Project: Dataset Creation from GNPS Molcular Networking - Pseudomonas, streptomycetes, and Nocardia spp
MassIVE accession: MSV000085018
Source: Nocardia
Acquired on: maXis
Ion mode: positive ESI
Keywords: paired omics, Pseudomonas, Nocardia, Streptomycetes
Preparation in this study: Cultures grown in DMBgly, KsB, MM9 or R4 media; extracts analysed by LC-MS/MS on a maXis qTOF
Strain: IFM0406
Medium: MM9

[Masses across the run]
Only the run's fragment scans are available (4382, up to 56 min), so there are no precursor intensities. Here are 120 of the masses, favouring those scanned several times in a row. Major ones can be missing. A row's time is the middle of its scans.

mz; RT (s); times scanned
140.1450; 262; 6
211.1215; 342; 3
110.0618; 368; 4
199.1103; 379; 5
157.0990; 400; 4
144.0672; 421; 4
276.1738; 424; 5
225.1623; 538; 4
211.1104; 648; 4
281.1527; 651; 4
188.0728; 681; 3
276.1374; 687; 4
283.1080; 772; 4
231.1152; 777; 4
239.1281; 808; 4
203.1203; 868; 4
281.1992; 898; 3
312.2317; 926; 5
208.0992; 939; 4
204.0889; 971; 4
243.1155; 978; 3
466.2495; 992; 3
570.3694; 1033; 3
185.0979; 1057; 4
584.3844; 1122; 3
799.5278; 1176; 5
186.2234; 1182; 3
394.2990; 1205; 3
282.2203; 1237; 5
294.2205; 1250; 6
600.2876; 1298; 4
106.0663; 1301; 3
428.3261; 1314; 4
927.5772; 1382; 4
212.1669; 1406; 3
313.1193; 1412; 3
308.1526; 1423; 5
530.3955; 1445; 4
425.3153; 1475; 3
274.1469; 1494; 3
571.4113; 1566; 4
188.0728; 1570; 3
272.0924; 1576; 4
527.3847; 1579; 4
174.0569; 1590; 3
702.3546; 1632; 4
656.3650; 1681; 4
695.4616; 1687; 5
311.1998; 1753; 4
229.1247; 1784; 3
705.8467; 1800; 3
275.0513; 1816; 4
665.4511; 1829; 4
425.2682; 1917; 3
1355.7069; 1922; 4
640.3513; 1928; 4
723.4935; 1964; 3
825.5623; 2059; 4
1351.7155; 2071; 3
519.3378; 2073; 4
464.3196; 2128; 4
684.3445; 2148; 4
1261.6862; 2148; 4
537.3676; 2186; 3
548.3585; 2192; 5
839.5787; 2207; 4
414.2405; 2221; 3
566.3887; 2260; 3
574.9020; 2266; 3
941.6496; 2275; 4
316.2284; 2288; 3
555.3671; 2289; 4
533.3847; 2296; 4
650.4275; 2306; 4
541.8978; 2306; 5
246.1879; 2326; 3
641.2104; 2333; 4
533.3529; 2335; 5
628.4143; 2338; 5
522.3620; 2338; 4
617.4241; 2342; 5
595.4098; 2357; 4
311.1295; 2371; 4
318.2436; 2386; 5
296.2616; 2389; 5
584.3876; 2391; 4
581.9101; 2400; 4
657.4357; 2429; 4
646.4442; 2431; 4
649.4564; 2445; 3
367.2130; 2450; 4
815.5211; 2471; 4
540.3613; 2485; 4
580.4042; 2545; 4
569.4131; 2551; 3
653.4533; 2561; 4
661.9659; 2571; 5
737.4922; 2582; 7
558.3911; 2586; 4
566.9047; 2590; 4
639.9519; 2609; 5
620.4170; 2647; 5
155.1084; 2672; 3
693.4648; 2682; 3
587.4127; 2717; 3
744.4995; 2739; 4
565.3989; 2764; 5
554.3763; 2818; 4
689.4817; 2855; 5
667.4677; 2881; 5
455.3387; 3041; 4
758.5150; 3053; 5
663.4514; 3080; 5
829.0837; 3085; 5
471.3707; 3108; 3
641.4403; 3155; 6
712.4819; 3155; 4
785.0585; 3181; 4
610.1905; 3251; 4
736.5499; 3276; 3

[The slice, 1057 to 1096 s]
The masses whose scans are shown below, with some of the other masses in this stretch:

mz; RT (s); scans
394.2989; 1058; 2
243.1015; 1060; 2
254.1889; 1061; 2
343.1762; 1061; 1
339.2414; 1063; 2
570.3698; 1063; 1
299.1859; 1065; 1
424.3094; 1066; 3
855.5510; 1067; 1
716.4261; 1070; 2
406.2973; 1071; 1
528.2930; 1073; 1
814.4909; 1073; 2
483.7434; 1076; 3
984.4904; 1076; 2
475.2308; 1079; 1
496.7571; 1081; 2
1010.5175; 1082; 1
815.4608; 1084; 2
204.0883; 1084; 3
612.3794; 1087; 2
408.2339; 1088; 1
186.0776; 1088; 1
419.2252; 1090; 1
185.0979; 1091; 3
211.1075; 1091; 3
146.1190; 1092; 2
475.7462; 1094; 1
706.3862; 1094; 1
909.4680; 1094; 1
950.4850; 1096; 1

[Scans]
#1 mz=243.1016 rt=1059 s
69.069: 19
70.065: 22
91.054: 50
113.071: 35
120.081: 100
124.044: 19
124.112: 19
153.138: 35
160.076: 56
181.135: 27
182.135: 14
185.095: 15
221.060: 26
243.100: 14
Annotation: Formula candidates: C11H11N6O+, score 0.10. Small ions: 124.112 C8H14N+, 120.081 C8H10N+, 113.071 C5H9N2O+, 91.054 C7H7+, 70.065 C4H8N+, 69.069 C5H9+.

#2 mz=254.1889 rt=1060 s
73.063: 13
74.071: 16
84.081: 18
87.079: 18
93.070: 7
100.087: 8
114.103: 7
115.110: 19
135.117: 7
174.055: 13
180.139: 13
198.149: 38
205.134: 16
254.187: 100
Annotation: Formula candidates: C13H24N3O2+, score 0.19. Small ions: 135.117 C10H15+, 93.070 C7H9+, 84.081 C5H10N+.

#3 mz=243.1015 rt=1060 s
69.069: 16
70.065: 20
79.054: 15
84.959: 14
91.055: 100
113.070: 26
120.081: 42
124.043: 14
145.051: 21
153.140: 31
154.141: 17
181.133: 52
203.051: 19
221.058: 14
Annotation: Small ions: 120.081 C8H10N+, 91.055 C7H7+, 79.054 C6H7+, 70.065 C4H8N+, 69.069 C5H9+.

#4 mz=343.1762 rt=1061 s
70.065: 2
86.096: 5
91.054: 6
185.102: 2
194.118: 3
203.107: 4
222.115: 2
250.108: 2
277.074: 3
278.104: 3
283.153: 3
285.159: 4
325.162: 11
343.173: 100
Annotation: Mass differences fit H2O to 325.162, C2H4O2 to 283.153. Small ions: 91.054 C7H7+, 86.096 C5H12N+, 70.065 C4H8N+.

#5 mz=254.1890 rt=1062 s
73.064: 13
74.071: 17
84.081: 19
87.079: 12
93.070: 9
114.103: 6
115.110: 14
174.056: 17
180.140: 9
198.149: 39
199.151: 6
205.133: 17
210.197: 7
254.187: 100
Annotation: Formula candidates: C13H24N3O2+, score 0.22. Mass differences fit CO2 to 210.197. Small ions: 93.070 C7H9+, 84.081 C5H10N+.

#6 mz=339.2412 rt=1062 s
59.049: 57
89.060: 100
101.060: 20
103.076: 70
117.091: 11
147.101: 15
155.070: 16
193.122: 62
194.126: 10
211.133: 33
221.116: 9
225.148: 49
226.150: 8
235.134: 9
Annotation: Formula candidates: C16H35O7+, score 0.22; C17H31N4O3+, score 0.17. Small ions: 89.060 C4H9O2+, 59.049 C3H7O+.

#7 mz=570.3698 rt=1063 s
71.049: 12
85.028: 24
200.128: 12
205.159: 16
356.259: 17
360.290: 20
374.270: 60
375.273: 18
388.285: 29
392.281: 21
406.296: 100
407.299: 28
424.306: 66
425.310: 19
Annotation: [M+H]+ of C30H51NO9; a weak lead is Brasilicardin C, COC(CC1C(C)=CCC2C1(C)CCC1C(C)(C)C(O)C(OC3OC(C)C(O)C(O)C3O)CC12C)C(N)C(=O)O or something close to it.
Peak formulas, by exact mass: 424.306 = C24H42NO5+ (C6H10O4 lost) | 406.296 = C24H40NO4+ (C6H12O5 lost) | 392.281 = C23H38NO4+ (C7H14O5 lost) | 388.285 = C24H38NO3+ (C6H14O6 lost) | 374.270 = C23H36NO3+ (C7H16O6 lost) | 360.290 = C23H38NO2+ | 205.159 = C14H21O+ | 200.128 = C10H18NO3+ | 85.028 = C4H5O2+ | 71.049 = C4H7O+

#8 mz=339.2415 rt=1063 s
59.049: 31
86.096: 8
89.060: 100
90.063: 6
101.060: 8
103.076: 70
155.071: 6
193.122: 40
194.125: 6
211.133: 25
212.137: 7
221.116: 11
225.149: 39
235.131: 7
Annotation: Formula candidates: C16H35O7+, score 0.23; C17H31N4O3+, score 0.15. Small ions: 89.060 C4H9O2+, 86.096 C5H12N+, 59.049 C3H7O+.

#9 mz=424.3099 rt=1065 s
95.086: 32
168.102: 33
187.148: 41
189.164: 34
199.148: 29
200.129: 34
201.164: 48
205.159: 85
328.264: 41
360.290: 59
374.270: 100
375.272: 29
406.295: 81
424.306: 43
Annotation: The ion is C24H42NO5+.
Peak formulas, by exact mass: 424.306 = C24H42NO5+ precursor | 406.295 = C24H40NO4+ (H2O lost) | 374.270 = C23H36NO3+ | 360.290 = C23H38NO2+ (CH2O2 + H2O lost) | 328.264 = C22H34NO+ | 205.159 = C14H21O+ | 201.164 = C15H21+ | 200.129 = C10H18NO3+ | 199.148 = C15H19+ | 189.164 = C14H21+ | 187.148 = C14H19+ | 168.102 = C9H14NO2+ | 95.086 = C7H11+

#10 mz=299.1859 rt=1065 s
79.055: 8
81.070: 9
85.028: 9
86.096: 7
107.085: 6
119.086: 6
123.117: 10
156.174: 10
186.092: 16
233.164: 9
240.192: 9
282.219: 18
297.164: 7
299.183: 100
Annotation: Small ions: 156.174 C10H22N+, 123.117 C9H15+, 119.086 C9H11+, 107.085 C8H11+, 86.096 C5H12N+, 85.028 C4H5O2+, 81.070 C6H9+, 79.055 C6H7+.

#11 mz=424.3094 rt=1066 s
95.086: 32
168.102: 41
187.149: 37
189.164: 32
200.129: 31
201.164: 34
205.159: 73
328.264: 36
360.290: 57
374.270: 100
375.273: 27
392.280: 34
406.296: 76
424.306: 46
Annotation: The ion is C24H42NO5+.
Peak formulas, by exact mass: 424.306 = C24H42NO5+ precursor | 406.296 = C24H40NO4+ (H2O lost) | 392.280 = C23H38NO4+ (CH4O lost) | 374.270 = C23H36NO3+ | 360.290 = C23H38NO2+ (CH2O2 + H2O lost) | 328.264 = C22H34NO+ | 205.159 = C14H21O+ | 201.164 = C15H21+ | 200.129 = C10H18NO3+ | 189.164 = C14H21+ | 187.149 = C14H19+ | 168.102 = C9H14NO2+ | 95.086 = C7H11+

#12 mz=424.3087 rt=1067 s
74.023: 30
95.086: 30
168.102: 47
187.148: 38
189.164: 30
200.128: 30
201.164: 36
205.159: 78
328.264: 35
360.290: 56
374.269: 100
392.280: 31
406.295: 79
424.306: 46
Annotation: The ion is C24H42NO5+.
Peak formulas, by exact mass: 424.306 = C24H42NO5+ precursor | 406.295 = C24H40NO4+ (H2O lost) | 392.280 = C23H38NO4+ (CH4O lost) | 374.269 = C23H36NO3+ | 360.290 = C23H38NO2+ (CH2O2 + H2O lost) | 328.264 = C22H34NO+ | 205.159 = C14H21O+ | 201.164 = C15H21+ | 200.128 = C10H18NO3+ | 189.164 = C14H21+ | 187.148 = C14H19+ | 168.102 = C9H14NO2+ | 95.086 = C7H11+ | 74.023 = C2H4NO2+

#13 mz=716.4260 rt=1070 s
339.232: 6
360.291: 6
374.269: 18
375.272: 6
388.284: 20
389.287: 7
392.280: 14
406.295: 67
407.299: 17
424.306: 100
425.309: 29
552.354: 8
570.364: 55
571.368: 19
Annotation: Formula candidates: C36H62NO13+, score 0.18. Mass differences fit C6H10O4 to 570.364.

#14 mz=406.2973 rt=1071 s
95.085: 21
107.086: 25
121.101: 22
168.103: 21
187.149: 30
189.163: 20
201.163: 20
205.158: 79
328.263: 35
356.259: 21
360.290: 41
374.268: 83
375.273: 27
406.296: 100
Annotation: Ion formula probably C24H40NO4+.
Peak formulas, by exact mass: 406.296 = C24H40NO4+ precursor | 374.268 = C23H36NO3+ (CH4O lost) | 360.290 = C23H38NO2+ (CH2O2 lost) | 356.259 = C23H34NO2+ | 328.263 = C22H34NO+ (C2H6O3 lost) | 205.158 = C14H21O+ | 201.163 = C15H21+ | 189.163 = C14H21+ | 187.149 = C14H19+ | 168.103 = C9H14NO2+ | 121.101 = C9H13+ | 107.086 = C8H11+ | 95.085 = C7H11+

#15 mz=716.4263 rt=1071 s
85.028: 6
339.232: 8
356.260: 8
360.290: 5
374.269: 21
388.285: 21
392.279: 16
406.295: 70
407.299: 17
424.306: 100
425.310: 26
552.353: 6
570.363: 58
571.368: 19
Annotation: Formula candidates: C36H62NO13+, score 0.26. Mass differences fit C6H10O4 to 570.363. Small ions: 85.028 C4H5O2+.

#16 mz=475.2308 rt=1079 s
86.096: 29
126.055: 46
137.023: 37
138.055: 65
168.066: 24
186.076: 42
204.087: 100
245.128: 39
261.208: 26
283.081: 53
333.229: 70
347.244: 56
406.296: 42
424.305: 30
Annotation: Small ions: 168.066 C8H10NO3+, 86.096 C5H12N+.

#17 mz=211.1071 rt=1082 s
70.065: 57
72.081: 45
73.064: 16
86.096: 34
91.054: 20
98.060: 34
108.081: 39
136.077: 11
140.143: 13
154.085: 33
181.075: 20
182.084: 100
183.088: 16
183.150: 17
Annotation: Ion formula probably C8H16N2NaO3+. This spectrum alone may not be enough to confirm it.
Peak formulas, by exact mass: 154.085 = C8H12NO2+ | 136.077 = C8H10NO+ | 108.081 = C7H10N+ | 98.060 = C5H8NO+ (C3H8NNaO2 lost) | 91.054 = C7H7+ | 86.096 = C5H12N+ (C3H4NNaO3 lost) | 73.064 = C4H9O+ (C4H7N2NaO2 lost) | 72.081 = C4H10N+ (C4H6NNaO3 lost) | 70.065 = C4H8N+ (C4H8NNaO3 lost)

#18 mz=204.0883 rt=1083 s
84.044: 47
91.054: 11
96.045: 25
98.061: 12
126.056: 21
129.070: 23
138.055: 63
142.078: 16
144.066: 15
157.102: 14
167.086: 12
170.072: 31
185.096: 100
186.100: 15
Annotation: The ion is C8H14NO5+. Some main peaks are unassigned, so the spectrum may be mixed.

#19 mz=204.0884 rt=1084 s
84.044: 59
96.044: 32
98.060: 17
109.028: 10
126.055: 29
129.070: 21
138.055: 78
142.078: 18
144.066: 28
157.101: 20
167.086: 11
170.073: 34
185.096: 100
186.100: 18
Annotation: The ion is C8H14NO5+.
Peak formulas, by exact mass: 144.066 = C6H10NO3+ (C2H4O2 lost) | 138.055 = C7H8NO2+ | 126.055 = C6H8NO2+ (C2H6O3 lost) | 109.028 = C6H5O2+ | 98.060 = C5H8NO+ (C3H6O4 lost) | 96.044 = C5H6NO+ (C3H8O4 lost) | 84.044 = C4H6NO+ (C4H8O4 lost)

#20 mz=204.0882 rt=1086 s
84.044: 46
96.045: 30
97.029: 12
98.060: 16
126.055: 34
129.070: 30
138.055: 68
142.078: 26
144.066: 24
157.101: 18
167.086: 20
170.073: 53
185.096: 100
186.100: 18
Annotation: The ion is C8H14NO5+. Some main peaks are unassigned, so the spectrum may be mixed.

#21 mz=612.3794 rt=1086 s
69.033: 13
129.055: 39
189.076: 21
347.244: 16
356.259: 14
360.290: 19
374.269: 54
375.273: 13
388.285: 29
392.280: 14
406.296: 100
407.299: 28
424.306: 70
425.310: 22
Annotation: Likely formula C32H53NO10 ([M+H]+, ion C32H54NO10+). Class: Steroids and steroid derivatives.
Peak formulas, by exact mass: 424.306 = C24H42NO5+ (C8H12O5 lost) | 406.296 = C24H40NO4+ | 392.280 = C23H38NO4+ | 388.285 = C24H38NO3+ | 374.269 = C23H36NO3+ | 360.290 = C23H38NO2+ | 356.259 = C23H34NO2+ | 347.244 = C18H35O6+ | 189.076 = C8H13O5+ | 129.055 = C6H9O3+ | 69.033 = C4H5O+

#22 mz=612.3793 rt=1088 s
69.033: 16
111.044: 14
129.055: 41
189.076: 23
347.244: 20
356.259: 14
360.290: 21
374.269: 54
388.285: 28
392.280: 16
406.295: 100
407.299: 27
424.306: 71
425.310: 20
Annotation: Likely formula C32H53NO10 ([M+H]+, ion C32H54NO10+). Class: Steroids and steroid derivatives.
Peak formulas, by exact mass: 424.306 = C24H42NO5+ (C8H12O5 lost) | 406.295 = C24H40NO4+ | 392.280 = C23H38NO4+ | 388.285 = C24H38NO3+ | 374.269 = C23H36NO3+ | 360.290 = C23H38NO2+ | 356.259 = C23H34NO2+ | 347.244 = C18H35O6+ | 189.076 = C8H13O5+ | 129.055 = C6H9O3+ | 111.044 = C6H7O2+ | 69.033 = C4H5O+

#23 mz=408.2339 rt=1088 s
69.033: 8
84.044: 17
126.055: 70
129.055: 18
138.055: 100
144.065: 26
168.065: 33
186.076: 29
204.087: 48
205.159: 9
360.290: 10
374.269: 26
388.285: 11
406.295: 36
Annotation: Small ions: 144.065 C6H10NO3+, 84.044 C4H6NO+.

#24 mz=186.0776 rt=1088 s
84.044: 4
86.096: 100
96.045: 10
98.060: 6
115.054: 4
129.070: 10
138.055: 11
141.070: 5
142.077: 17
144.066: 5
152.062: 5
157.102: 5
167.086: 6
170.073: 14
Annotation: Likely formula C8H11NO4 ([M+H]+, ion C8H12NO4+).
Peak formulas, by exact mass: 144.066 = C6H10NO3+ (C2H2O lost) | 138.055 = C7H8NO2+ (CH4O2 lost) | 98.060 = C5H8NO+ (C3H4O3 lost) | 96.045 = C5H6NO+ (C3H6O3 lost) | 86.096 = C5H12N+ (C3O4 lost)

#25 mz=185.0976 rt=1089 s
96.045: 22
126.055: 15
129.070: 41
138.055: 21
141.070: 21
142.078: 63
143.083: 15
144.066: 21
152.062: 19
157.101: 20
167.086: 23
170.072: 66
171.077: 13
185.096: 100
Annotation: Mass differences fit H2O to 167.086, CO to 157.101. Small ions: 157.101 C12H13+, 141.070 C11H9+, 129.070 C10H9+.

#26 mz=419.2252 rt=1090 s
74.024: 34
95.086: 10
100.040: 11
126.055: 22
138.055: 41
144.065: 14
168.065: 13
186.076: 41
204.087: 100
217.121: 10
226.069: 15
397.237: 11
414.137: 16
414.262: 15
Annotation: Formula candidates: C19H35N2O6S+, score 0.12. Small ions: 144.065 C6H10NO3+, 100.040 C4H6NO2+, 95.086 C7H11+, 74.024 C2H4NO2+.

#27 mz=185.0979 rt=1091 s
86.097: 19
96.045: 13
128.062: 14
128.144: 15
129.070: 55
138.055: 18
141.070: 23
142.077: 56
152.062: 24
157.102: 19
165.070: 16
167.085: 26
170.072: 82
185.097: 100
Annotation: The ion is best explained as C13H13O+.
Peak formulas, by exact mass: 185.097 = C13H13O+ precursor | 170.072 = C12H10O+• | 167.085 = C13H11+ (H2O lost) | 157.102 = C12H13+ (CO lost) | 152.062 = C12H8+• | 142.077 = C11H10+• | 141.070 = C11H9+ (C2H4O lost) | 129.070 = C10H9+ (C3H4O lost) | 128.062 = C10H8+•

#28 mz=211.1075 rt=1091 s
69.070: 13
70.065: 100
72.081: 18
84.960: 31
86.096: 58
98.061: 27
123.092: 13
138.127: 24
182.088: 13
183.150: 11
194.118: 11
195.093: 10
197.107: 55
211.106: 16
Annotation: Ion formula probably C8H16N2NaO3+. This spectrum alone may not be enough to confirm it.
Peak formulas, by exact mass: 211.106 = C8H16N2NaO3+ precursor | 123.092 = C7H11N2+ | 98.061 = C5H8NO+ (C3H8NNaO2 lost) | 86.096 = C5H12N+ (C3H4NNaO3 lost) | 72.081 = C4H10N+ (C4H6NNaO3 lost) | 70.065 = C4H8N+ (C4H8NNaO3 lost) | 69.070 = C5H9+ (C3H7N2NaO3 lost)

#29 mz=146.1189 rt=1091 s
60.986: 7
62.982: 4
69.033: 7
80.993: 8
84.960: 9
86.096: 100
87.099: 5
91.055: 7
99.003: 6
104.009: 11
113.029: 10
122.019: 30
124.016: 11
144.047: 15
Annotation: The ion is C7H16NO2+. Class: Carboxylic acids and derivatives.
Peak formulas, by exact mass: 86.096 = C5H12N+ (C2H4O2 lost) | 69.033 = C4H5O+

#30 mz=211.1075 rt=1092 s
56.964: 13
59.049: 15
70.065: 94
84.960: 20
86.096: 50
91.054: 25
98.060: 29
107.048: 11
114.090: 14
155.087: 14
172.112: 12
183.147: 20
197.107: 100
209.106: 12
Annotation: Small ions: 91.054 C7H7+, 86.096 C5H12N+, 70.065 C4H8N+, 59.049 C3H7O+.

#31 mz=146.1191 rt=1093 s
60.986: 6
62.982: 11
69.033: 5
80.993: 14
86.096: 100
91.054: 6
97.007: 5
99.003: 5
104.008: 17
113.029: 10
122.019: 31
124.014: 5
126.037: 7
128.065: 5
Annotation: The ion is C7H16NO2+. Class: Carboxylic acids and derivatives.
Peak formulas, by exact mass: 86.096 = C5H12N+ (C2H4O2 lost) | 69.033 = C4H5O+

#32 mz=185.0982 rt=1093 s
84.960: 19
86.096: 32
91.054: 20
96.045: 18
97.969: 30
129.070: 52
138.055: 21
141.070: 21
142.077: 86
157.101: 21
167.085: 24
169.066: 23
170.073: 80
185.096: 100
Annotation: Mass differences fit CO to 157.101. Small ions: 157.101 C12H13+.

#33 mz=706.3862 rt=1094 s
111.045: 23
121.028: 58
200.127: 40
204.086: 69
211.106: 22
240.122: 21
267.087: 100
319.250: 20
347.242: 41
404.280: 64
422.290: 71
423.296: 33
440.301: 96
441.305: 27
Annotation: Formula candidates: C37H56NO12+, score 0.16. Small ions: 111.045 C6H7O2+.

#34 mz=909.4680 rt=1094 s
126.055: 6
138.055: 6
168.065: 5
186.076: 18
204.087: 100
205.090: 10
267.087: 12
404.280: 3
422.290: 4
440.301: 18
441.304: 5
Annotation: The ion is C45H69N2O17+.
Peak formulas, by exact mass: 440.301 = C24H42NO6+ | 267.087 = C13H15O6+ | 204.087 = C8H14NO5+ | 186.076 = C8H12NO4+ | 168.065 = C8H10NO3+ | 138.055 = C7H8NO2+ | 126.055 = C6H8NO2+

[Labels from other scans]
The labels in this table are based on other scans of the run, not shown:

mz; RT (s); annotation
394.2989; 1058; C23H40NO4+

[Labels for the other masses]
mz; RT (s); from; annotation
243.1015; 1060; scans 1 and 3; unknown
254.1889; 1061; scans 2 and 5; unknown
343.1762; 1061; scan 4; unknown
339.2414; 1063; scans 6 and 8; unknown
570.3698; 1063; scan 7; tentatively Brasilicardin C or an isomer, C30H51NO9 [M+H]+
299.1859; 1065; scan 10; unknown
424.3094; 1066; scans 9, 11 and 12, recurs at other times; C24H42NO5+ (perhaps background, or a peak's tail)
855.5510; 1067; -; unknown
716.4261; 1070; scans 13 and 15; unknown
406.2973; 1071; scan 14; tentatively C24H40NO4+
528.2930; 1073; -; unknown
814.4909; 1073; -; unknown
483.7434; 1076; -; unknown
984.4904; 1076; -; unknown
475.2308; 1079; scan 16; unknown
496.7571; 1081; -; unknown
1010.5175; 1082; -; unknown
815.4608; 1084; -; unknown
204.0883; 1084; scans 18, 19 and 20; probably C8H14NO5+ (the spectrum may be mixed)
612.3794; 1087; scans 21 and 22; probably C32H53NO10 [M+H]+
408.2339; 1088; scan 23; unknown
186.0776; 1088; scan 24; probably C8H11NO4 [M+H]+
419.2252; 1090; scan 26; unknown
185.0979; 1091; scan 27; C13H13O+
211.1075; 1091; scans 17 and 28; tentatively C8H16N2NaO3+
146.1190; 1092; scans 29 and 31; C7H16NO2+
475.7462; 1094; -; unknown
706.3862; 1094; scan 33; unknown
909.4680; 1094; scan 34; C45H69N2O17+
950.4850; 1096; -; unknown